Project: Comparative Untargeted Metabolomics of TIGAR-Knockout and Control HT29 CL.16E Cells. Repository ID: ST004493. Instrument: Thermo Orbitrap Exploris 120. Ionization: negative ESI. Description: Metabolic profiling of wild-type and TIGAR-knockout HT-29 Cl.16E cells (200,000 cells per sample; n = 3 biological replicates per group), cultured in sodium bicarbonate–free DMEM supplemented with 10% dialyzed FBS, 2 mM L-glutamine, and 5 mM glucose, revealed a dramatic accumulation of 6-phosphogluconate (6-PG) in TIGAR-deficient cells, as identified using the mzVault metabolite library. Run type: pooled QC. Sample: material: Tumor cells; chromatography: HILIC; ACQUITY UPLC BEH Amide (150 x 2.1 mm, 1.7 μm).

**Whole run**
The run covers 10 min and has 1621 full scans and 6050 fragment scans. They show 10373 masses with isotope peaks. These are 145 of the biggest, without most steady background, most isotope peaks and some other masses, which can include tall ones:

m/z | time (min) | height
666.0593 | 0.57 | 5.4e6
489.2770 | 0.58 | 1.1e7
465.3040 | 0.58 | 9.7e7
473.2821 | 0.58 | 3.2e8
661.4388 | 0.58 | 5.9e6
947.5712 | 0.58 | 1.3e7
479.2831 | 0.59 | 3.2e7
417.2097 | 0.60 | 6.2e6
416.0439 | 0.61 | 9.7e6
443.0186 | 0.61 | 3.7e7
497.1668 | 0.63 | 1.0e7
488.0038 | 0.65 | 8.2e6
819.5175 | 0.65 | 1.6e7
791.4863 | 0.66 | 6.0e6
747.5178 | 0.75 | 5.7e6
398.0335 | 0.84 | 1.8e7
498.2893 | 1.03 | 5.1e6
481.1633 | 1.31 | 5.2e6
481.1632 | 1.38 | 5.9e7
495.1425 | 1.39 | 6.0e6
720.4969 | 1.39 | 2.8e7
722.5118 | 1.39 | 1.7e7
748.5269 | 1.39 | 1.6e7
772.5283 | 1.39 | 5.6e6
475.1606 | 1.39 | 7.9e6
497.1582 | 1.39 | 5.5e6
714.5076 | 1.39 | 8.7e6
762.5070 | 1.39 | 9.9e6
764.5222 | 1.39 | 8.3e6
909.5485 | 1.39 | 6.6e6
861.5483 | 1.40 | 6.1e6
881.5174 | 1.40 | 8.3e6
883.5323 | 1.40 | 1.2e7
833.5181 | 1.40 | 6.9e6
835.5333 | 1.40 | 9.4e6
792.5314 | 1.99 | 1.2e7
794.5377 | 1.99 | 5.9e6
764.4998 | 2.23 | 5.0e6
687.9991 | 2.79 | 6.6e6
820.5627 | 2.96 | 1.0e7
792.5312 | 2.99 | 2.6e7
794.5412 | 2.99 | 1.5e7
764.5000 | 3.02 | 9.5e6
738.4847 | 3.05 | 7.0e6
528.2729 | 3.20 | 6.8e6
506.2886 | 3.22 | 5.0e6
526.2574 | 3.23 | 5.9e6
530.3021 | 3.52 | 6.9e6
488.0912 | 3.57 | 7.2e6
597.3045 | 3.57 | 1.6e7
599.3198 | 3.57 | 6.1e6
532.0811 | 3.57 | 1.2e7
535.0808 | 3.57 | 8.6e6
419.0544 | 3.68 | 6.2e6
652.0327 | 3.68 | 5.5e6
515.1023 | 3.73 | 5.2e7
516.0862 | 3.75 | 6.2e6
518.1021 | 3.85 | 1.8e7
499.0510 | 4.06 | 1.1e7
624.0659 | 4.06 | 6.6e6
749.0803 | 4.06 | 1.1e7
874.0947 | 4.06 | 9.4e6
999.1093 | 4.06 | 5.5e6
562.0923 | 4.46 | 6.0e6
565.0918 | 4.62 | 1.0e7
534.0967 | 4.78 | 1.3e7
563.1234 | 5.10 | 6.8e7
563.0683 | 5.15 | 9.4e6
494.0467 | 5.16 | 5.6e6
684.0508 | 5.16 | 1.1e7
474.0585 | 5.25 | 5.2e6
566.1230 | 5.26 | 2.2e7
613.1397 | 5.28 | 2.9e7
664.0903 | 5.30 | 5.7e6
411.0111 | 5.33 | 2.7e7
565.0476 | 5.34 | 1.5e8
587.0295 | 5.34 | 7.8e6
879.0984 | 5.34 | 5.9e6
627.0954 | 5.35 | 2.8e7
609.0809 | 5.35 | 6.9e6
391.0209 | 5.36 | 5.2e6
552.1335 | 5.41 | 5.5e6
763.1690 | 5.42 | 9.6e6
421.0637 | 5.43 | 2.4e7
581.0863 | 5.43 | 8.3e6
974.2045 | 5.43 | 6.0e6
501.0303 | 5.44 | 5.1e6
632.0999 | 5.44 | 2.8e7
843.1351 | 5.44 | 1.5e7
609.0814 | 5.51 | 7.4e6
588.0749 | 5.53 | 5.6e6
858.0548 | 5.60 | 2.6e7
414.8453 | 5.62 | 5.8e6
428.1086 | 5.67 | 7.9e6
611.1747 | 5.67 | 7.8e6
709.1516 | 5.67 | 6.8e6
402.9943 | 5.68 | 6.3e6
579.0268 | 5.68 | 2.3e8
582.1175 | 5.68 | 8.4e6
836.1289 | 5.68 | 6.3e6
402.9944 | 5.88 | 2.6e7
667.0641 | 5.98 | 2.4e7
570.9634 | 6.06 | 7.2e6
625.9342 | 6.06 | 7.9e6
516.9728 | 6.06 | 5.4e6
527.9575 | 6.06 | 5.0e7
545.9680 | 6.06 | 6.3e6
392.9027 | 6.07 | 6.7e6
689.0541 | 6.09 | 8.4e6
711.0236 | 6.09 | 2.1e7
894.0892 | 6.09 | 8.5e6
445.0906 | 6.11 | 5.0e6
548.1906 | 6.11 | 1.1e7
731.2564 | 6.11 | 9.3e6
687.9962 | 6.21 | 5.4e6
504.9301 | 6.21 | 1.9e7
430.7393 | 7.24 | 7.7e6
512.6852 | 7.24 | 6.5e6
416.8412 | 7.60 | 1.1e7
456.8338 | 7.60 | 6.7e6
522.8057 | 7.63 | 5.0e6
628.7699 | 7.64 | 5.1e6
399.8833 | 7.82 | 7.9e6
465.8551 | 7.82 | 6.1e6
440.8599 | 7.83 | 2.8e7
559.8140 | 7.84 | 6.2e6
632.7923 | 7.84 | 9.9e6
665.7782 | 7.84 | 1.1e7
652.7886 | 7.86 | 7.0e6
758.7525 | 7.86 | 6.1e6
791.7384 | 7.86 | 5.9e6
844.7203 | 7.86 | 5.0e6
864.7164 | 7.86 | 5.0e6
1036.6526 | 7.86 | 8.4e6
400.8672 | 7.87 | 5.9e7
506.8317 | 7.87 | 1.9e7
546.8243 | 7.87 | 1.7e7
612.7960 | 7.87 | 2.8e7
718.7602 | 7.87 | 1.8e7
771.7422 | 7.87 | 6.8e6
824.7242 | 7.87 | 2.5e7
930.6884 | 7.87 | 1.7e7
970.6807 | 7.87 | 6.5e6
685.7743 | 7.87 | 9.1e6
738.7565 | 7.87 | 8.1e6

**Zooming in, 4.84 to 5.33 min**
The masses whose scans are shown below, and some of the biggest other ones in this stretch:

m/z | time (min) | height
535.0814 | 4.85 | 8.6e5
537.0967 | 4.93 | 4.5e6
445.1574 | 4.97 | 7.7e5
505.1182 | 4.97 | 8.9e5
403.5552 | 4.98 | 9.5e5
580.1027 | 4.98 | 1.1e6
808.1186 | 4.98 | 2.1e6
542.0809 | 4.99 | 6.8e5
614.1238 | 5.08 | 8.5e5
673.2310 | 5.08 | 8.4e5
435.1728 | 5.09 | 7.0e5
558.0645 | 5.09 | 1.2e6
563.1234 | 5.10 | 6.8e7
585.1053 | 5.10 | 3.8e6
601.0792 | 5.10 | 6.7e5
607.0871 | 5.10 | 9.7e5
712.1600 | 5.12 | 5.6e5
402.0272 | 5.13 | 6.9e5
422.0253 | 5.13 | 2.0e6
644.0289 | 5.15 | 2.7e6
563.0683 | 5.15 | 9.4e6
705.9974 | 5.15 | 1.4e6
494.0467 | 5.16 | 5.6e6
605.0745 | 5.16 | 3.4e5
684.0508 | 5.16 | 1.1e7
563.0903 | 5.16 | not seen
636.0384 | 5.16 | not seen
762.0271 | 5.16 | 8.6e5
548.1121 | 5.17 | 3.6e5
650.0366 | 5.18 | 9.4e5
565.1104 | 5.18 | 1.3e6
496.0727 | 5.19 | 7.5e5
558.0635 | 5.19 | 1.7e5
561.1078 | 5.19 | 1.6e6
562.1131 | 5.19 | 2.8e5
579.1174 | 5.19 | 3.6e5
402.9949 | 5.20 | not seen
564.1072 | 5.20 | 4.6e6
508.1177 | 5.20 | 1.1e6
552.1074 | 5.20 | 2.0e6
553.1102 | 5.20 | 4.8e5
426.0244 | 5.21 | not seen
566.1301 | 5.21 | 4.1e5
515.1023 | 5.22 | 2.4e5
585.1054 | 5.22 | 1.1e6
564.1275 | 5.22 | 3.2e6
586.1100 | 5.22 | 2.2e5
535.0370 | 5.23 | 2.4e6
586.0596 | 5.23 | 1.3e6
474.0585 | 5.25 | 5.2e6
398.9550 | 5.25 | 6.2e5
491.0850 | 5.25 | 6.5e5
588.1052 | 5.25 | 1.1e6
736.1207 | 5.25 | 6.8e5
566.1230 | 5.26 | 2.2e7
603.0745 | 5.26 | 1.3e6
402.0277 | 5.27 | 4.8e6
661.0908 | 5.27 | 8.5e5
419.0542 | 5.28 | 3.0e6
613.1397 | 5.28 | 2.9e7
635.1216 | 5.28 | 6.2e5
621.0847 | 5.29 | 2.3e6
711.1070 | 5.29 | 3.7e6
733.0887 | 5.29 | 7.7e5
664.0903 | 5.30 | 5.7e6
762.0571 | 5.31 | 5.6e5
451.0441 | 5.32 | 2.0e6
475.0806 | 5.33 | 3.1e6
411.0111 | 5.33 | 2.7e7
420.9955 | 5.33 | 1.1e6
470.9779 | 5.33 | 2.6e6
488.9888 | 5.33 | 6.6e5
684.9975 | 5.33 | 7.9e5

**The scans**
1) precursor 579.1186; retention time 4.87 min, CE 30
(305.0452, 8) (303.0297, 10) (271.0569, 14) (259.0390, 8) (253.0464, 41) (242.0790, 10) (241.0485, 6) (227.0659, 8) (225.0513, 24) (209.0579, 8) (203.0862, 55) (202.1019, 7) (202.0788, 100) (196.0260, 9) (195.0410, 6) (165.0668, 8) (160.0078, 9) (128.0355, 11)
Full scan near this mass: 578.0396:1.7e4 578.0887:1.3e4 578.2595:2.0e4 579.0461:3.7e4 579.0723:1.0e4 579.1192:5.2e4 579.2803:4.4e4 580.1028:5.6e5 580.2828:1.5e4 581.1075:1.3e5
No annotation. The spectrum may be mixed.

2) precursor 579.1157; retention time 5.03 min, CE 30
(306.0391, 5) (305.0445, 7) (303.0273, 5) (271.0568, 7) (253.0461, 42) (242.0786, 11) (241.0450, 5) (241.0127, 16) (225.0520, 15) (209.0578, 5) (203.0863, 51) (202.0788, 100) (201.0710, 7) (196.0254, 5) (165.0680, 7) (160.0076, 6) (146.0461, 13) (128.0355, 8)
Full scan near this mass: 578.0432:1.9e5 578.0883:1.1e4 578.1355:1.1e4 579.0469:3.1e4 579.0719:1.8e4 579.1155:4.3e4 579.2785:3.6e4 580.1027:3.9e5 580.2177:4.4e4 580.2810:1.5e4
Unknown. The spectrum may be mixed.

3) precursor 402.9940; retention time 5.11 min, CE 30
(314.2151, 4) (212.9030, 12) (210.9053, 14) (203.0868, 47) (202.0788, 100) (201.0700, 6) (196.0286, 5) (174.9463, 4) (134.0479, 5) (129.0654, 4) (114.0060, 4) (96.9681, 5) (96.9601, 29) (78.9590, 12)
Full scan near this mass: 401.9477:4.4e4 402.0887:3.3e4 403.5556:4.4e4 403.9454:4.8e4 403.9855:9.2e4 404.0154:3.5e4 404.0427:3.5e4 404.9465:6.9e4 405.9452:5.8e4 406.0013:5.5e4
Reads as inorganic or metal-containing ion. This scan alone may not settle the call. Estimated probability 0.78.

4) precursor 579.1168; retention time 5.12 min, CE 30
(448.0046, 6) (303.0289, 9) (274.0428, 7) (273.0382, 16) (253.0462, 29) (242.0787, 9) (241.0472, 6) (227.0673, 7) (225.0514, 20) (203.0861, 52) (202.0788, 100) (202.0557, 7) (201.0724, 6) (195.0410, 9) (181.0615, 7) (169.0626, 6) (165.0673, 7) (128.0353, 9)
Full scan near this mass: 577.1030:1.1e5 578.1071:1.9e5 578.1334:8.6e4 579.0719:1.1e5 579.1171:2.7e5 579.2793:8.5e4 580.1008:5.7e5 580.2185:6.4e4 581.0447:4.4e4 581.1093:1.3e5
No annotation.

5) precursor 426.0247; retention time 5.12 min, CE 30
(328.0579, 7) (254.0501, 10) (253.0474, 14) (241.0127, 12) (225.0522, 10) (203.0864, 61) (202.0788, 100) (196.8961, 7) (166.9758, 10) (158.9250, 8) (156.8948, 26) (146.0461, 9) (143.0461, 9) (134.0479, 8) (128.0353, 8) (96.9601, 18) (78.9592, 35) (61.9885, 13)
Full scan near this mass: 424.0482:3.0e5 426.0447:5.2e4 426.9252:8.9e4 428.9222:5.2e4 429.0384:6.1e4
Unassigned.

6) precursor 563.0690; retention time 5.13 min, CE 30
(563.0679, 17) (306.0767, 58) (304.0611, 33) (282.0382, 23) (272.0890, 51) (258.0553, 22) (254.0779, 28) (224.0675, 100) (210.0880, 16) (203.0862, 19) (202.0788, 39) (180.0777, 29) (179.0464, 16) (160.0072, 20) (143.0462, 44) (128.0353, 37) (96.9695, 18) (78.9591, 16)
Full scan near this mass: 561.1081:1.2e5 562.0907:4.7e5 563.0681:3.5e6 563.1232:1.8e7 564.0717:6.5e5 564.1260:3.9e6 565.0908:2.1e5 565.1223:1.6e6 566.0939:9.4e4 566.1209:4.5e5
C16H25N2O16P2-; most likely C16H26N2O16P2 as [M-H]-. No structure assigned. This scan alone may not settle the call. Estimated probability 0.81. The spectrum may be mixed.
Assigned peaks:
- 78.9591: O3P-
- 96.9695: H2O4P-
- 128.0353: C5H6NO3-
- 143.0462: C5H7N2O3-
- 179.0464: C8H7N2O3-
- 282.0382: C8H13NO8P-
- 304.0611: C14H13N2O4P-•
- 306.0767: C14H15N2O4P-•
- 563.0679: C16H25N2O16P2- precursor

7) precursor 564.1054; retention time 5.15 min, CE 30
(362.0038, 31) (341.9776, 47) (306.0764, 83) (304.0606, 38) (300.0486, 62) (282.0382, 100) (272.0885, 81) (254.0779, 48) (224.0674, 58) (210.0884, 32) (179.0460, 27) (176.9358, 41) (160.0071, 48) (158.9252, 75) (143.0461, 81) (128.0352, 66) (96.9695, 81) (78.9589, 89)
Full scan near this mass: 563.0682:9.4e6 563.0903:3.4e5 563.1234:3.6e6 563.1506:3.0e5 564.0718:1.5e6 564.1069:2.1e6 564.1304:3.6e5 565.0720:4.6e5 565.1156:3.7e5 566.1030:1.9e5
Unknown.

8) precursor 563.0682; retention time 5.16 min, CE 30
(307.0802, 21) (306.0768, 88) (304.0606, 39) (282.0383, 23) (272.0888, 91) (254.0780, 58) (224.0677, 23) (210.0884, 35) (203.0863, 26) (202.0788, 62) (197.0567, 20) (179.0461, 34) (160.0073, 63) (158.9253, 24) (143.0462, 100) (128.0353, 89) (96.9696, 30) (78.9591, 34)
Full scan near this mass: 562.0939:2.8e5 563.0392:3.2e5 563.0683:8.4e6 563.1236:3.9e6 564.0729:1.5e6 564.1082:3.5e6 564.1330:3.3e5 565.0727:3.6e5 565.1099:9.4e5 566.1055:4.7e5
C16H25N2O16P2-; most likely C16H26N2O16P2 as [M-H]-. No structure assigned. This scan alone may not settle the call. Estimated probability 0.81.
Assigned peaks:
- 78.9591: O3P-
- 96.9696: H2O4P-
- 128.0353: C5H6NO3-
- 143.0462: C5H7N2O3-
- 179.0461: C8H7N2O3-
- 197.0567: C8H9N2O4-
- 282.0383: C8H13NO8P-
- 306.0768: C14H15N2O4P-•

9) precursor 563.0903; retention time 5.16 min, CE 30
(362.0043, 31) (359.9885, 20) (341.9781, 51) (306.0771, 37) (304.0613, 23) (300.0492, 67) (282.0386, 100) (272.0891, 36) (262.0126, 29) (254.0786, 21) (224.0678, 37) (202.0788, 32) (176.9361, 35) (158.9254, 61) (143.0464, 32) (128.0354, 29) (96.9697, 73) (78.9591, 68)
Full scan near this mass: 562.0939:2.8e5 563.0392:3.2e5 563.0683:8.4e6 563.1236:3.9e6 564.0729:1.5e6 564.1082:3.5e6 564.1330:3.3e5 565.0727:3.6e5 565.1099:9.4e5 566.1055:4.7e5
No confident match or formula.

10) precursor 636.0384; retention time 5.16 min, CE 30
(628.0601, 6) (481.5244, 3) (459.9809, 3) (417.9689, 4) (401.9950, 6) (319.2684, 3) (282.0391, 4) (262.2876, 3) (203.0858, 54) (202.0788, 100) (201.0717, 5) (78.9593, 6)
Ranked ion formulas (unconfirmed): C25H19NO17P- 0.23.

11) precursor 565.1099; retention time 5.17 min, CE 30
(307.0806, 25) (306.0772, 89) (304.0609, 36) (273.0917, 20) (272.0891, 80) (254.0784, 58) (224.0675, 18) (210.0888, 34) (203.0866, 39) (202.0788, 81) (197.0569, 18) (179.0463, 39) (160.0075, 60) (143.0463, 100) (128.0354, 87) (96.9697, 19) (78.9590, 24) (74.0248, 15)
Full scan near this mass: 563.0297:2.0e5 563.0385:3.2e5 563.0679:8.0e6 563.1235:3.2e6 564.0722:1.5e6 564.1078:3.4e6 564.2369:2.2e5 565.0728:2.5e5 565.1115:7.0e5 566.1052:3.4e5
Ranked ion formulas (unconfirmed): C19H27N4O12P2- 0.17.

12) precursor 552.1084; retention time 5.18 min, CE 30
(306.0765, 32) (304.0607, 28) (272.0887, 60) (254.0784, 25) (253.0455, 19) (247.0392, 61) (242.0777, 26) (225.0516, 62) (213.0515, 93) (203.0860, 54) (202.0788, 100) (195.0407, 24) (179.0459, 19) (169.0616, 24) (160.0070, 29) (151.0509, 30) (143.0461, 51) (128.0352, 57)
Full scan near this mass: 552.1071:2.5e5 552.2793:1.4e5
Ranked ion formulas (unconfirmed): C26H22N3O9S- 0.14.

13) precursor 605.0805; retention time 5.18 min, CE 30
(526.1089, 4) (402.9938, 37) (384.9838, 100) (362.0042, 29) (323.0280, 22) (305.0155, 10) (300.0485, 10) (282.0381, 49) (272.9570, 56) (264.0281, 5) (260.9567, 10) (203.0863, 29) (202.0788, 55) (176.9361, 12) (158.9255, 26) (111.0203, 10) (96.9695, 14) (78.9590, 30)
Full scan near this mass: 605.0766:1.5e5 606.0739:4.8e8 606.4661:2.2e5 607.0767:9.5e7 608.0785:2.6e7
Best ion formula, uncertain: C18H27N2O17P2-. Estimated probability 0.53.
Assigned peaks:
- 78.9590: O3P-
- 96.9695: H2O4P-
- 111.0203: C4H3N2O2-
- 260.9567: C4H7O9P2-
- 264.0281: C8H11NO7P-
- 272.9570: C5H7O9P2-
- 282.0381: C8H13NO8P-
- 300.0485: C8H15NO9P-
- 323.0280: C9H12N2O9P-
- 362.0042: C8H14NO11P2-
- 384.9838: C9H11N2O11P2-

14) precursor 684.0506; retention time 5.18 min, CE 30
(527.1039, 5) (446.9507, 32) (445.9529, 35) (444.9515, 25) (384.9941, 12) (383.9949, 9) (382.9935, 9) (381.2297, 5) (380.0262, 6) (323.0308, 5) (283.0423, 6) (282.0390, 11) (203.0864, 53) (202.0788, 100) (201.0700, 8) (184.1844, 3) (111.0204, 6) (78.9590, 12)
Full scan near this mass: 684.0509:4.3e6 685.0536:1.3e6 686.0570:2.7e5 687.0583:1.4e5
Ranked ion formulas (unconfirmed): C18H28N3O19P2S- 0.22.

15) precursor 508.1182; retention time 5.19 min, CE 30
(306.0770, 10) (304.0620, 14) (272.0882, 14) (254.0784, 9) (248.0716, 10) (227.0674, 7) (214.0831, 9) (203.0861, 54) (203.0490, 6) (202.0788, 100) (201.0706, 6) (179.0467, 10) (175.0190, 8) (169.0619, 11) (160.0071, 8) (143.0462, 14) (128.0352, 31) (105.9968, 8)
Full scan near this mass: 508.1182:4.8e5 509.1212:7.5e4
Ranked ion formulas (unconfirmed): C25H22N3O7S- 0.27.

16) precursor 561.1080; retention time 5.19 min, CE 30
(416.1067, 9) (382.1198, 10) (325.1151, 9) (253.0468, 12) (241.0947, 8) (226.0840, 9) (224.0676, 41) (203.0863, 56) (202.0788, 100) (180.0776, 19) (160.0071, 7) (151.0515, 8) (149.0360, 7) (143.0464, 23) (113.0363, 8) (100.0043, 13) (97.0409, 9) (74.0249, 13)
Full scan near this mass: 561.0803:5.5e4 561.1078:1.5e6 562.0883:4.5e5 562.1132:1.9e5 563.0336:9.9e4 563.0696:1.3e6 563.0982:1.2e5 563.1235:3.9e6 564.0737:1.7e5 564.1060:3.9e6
Best ion formula, uncertain: C19H25N6O10S2-. This ion alone may not settle the call. Estimated probability 0.75.
Assigned peaks:
- 74.0249: C2H4NO2-
- 97.0409: C4H5N2O-
- 100.0043: C3H2NO3-
- 113.0363: C4H5N2O2-
- 143.0464: C5H7N2O3-
- 149.0360: C7H5N2O2-
- 151.0515: C7H7N2O2-
- 160.0071: C5H6NO3S-
- 180.0776: C8H10N3O2-
- 224.0676: C9H10N3O4-
- 226.0840: C9H12N3O4-
- 382.1198: C15H20N5O5S- (C4H5NO5S lost)

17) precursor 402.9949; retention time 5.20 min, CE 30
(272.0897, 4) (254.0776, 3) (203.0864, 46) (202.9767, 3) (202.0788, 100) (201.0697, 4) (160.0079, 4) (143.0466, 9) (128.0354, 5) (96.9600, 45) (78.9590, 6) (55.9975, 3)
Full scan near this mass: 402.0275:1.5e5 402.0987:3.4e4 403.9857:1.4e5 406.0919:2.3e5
Reads as inorganic or metal-containing ion. This scan alone may not settle the call. Estimated probability 0.78.

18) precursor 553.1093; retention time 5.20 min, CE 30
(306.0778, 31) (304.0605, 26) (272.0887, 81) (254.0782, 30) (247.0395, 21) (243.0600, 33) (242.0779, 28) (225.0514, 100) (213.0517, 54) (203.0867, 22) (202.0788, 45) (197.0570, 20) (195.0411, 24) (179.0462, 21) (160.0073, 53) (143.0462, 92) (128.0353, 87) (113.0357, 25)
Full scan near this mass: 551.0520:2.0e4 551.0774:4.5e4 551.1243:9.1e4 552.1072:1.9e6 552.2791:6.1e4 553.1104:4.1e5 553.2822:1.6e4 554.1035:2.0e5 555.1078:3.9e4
No annotation.

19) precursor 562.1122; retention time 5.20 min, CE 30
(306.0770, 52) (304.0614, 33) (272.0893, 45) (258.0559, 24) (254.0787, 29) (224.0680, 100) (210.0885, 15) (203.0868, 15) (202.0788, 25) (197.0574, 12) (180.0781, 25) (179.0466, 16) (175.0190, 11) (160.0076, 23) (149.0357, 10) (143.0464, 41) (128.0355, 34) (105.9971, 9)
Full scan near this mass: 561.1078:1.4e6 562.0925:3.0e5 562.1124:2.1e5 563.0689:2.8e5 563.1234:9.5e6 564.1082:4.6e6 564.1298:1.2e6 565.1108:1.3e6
Unknown. The spectrum may be mixed.

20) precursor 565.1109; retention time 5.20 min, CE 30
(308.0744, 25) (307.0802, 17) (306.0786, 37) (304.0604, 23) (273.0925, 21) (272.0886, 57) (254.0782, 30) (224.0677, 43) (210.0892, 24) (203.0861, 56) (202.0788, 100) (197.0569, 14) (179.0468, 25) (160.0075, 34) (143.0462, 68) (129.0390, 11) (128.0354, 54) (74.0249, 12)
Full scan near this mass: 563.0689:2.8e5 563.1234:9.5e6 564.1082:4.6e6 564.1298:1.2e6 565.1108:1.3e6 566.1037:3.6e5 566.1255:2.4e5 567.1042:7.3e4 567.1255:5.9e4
Unassigned.

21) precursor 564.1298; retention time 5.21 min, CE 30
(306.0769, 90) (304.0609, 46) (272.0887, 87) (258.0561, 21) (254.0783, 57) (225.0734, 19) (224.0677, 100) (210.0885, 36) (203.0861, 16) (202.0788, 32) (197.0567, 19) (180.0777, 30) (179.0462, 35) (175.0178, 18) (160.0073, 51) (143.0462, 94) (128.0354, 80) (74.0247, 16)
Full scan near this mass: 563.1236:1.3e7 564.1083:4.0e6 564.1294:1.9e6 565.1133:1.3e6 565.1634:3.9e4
Best ion formula, uncertain: C24H26N3O11S-. Estimated probability 0.51. Class: Carboxylic acids and derivatives. The spectrum may be mixed.
Assigned peaks:
- 74.0247: C2H4NO2-
- 128.0354: C5H6NO3-
- 143.0462: C5H7N2O3-
- 160.0073: C5H6NO3S-
- 175.0178: C5H7N2O3S-
- 179.0462: C8H7N2O3-
- 180.0777: C8H10N3O2-
- 197.0567: C8H9N2O4-
- 210.0885: C9H12N3O3-
- 224.0677: C9H10N3O4-
- 254.0783: C10H12N3O5-
- 272.0887: C10H14N3O6-

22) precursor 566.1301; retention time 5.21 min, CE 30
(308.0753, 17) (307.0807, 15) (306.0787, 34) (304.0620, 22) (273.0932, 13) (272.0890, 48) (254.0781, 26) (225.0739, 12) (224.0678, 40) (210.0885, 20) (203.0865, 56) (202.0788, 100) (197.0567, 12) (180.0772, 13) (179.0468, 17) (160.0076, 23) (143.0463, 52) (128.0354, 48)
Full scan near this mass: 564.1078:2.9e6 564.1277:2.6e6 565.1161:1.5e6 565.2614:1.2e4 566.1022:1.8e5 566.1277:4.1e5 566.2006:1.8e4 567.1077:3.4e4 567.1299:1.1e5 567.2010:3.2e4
Unknown.

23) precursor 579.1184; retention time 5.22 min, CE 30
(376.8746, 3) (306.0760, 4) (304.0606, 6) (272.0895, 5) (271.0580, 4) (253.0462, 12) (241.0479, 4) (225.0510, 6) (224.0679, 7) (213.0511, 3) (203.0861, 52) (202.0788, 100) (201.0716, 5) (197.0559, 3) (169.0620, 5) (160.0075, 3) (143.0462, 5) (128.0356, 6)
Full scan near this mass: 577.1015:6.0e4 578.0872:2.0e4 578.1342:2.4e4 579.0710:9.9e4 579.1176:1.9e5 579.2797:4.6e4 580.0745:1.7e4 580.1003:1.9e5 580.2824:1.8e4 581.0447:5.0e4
Not annotated.

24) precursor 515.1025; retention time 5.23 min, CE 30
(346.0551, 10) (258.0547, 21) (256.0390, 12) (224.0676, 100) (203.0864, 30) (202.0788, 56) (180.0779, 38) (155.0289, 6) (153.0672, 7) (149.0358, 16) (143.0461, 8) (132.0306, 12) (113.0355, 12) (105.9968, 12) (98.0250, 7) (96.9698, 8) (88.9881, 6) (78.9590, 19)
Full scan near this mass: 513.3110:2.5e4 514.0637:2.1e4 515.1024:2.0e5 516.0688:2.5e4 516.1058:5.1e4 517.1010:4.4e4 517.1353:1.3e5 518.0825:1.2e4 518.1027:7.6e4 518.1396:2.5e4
C18H23N6O8S2-; most likely C18H24N6O8S2 as [M-H]-. No structure assigned. Estimated probability 0.77.
Assigned peaks:
- 88.9881: C2HO4-
- 98.0250: C4H4NO2-
- 105.9968: C2H4NO2S-
- 113.0355: C4H5N2O2-
- 143.0461: C5H7N2O3-
- 149.0358: C7H5N2O2-
- 153.0672: C7H9N2O2-
- 155.0289: C6H7N2OS-
- 180.0779: C8H10N3O2-
- 224.0676: C9H10N3O4-
Chance of each structure for C18H24N6O8S2 [M-H]-:
- N#CCCC(=O)NC(CSSCC(NC(=O)CCC#N)C(=O)NCC(=O)O)C(=O)NCC(=O)O (in silico): 13%
- not listed: 87%

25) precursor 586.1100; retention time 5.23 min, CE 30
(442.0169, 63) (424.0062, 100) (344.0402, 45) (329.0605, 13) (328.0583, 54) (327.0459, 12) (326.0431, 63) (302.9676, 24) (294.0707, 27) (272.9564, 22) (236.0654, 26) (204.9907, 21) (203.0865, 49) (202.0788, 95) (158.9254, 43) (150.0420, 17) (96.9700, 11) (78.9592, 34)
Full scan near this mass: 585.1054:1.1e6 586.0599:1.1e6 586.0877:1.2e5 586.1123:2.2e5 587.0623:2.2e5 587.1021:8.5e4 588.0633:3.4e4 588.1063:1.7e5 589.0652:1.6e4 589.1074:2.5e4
Best ion formula, uncertain: C24H25N7O5PS2-. Estimated probability 0.53. The spectrum may be mixed.
Assigned peaks:
- 78.9592: O3P-
- 96.9700: H2O4P-
- 236.0654: C6H14N5OS2-
- 272.9564: C8H6N2O3PS2-

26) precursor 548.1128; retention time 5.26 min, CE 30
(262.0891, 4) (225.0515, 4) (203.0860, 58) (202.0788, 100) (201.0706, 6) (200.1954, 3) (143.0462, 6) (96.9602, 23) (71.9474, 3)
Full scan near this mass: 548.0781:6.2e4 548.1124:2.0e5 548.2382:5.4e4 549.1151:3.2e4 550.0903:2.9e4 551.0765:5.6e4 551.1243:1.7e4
Ranked ion formulas (unconfirmed): C27H22N3O8S- 0.19.

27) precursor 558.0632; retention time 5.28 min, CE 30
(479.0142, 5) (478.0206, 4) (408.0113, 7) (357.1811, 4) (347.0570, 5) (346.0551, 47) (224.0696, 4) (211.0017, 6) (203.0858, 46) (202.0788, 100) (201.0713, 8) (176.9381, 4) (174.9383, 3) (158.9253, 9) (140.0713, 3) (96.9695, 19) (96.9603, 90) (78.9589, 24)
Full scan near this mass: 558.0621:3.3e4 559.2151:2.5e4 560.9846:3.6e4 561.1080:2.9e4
Likely Adenosine 5'-diphosphoribose, Nc1ncnc2c1ncn2C1OC(COP(=O)(O)OP(=O)(O)OCC2OC(O)C(O)C2O)C(O)C1O or a close isomer (C15H23N5O14P2, [M-H]-). Estimated probability 0.88. Class: Purine nucleotides.
Assigned peaks:
- 78.9589: O3P-
- 96.9695: H2O4P-
- 224.0696: C7H15NO5P-
Chance of each structure for C15H23N5O14P2 [M-H]-:
- Adenosine 5'-diphosphoribose, Nc1ncnc2c1ncn2C1OC(COP(=O)(O)OP(=O)(O)OCC2OC(O)C(O)C2O)C(O)C1O: 27%
- not listed: 73%

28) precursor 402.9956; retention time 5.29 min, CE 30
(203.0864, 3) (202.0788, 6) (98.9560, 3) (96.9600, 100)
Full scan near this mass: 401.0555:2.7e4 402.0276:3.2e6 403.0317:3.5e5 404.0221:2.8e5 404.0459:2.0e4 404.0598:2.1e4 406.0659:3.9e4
Reads as inorganic or metal-containing ion. Estimated probability 0.80.

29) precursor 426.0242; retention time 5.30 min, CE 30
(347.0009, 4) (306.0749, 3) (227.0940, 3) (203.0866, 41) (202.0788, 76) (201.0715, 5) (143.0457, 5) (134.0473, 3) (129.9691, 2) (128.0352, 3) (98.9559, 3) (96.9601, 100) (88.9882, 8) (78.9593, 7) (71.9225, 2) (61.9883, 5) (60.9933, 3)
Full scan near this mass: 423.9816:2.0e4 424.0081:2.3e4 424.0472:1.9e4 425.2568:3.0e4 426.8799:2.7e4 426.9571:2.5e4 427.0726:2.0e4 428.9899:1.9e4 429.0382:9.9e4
Ranked ion formulas (unconfirmed): C17H17NO6PS2- 0.37.

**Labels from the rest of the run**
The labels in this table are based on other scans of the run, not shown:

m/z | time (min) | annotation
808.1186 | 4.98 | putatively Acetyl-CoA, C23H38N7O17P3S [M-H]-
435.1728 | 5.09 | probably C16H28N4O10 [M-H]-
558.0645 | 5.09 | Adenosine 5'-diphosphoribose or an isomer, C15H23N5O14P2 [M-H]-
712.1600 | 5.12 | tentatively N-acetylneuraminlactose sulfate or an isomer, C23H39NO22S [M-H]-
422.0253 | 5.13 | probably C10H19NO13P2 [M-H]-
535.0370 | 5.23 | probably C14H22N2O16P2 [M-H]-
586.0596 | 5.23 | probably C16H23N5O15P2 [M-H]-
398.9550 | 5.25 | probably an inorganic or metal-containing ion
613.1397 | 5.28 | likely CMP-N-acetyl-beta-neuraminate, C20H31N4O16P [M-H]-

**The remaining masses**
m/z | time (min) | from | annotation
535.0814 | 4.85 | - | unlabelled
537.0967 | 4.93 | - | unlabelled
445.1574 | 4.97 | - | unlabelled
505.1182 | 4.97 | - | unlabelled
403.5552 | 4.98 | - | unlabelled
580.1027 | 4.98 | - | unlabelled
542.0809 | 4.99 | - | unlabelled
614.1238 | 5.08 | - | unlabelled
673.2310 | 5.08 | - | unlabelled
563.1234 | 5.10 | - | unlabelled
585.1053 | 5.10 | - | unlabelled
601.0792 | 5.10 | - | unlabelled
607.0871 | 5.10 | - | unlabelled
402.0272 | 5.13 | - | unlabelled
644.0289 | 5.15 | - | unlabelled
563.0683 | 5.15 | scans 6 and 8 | probably C16H26N2O16P2 [M-H]- (the spectrum may be mixed)
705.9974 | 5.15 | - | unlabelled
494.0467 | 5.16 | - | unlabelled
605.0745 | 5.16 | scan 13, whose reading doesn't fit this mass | unlabelled
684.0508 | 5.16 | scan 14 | unlabelled
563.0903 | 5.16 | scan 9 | unlabelled
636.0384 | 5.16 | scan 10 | unlabelled
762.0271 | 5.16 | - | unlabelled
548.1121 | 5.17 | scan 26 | unlabelled
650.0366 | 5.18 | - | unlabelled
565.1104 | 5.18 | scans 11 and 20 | unlabelled
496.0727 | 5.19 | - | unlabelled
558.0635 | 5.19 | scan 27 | likely Adenosine 5'-diphosphoribose or an isomer, C15H23N5O14P2 [M-H]-
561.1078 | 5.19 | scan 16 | tentatively C19H25N6O10S2-
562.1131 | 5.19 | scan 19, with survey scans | probably an isotope peak of 561.1078
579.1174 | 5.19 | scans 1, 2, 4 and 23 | unlabelled
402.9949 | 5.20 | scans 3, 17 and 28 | probably an inorganic or metal-containing ion (not in the survey scan, so doubtful)
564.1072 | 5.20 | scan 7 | unlabelled
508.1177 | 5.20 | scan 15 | unlabelled
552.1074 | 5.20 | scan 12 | unlabelled
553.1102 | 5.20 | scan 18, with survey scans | probably an isotope peak of 552.1074
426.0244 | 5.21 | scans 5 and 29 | unlabelled
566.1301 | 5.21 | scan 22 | unlabelled
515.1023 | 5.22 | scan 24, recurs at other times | probably C18H24N6O8S2 [M-H]- (perhaps background, or a peak's tail)
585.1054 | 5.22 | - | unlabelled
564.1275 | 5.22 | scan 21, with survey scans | probably an isotope peak of 563.1235, and not the ion that its scan alone suggests
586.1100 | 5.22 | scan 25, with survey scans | probably an isotope peak of 585.1054, and not the ion that its scan alone suggests
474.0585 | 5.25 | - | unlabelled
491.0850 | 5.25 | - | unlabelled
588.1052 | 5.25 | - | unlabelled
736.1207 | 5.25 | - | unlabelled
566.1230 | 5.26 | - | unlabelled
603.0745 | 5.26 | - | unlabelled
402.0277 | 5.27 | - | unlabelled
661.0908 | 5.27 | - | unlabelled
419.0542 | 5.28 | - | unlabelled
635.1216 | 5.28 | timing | probably [M+Na-2H]- of the molecule that gives 613.1397 (likely CMP-N-acetyl-beta-neuraminate)
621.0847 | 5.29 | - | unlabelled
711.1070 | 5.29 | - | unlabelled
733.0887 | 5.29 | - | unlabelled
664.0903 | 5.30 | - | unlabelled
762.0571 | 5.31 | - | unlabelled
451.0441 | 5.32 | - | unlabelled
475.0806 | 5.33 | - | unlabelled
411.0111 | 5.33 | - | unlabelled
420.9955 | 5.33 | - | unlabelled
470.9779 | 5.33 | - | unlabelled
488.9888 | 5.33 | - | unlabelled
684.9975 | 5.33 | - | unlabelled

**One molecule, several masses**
- At 5.28 min, 2 masses probably come from one molecule, likely CMP-N-acetyl-beta-neuraminate (C20H31N4O16P): 613.1397 [M-H]- and 635.1216 [M+Na-2H]-.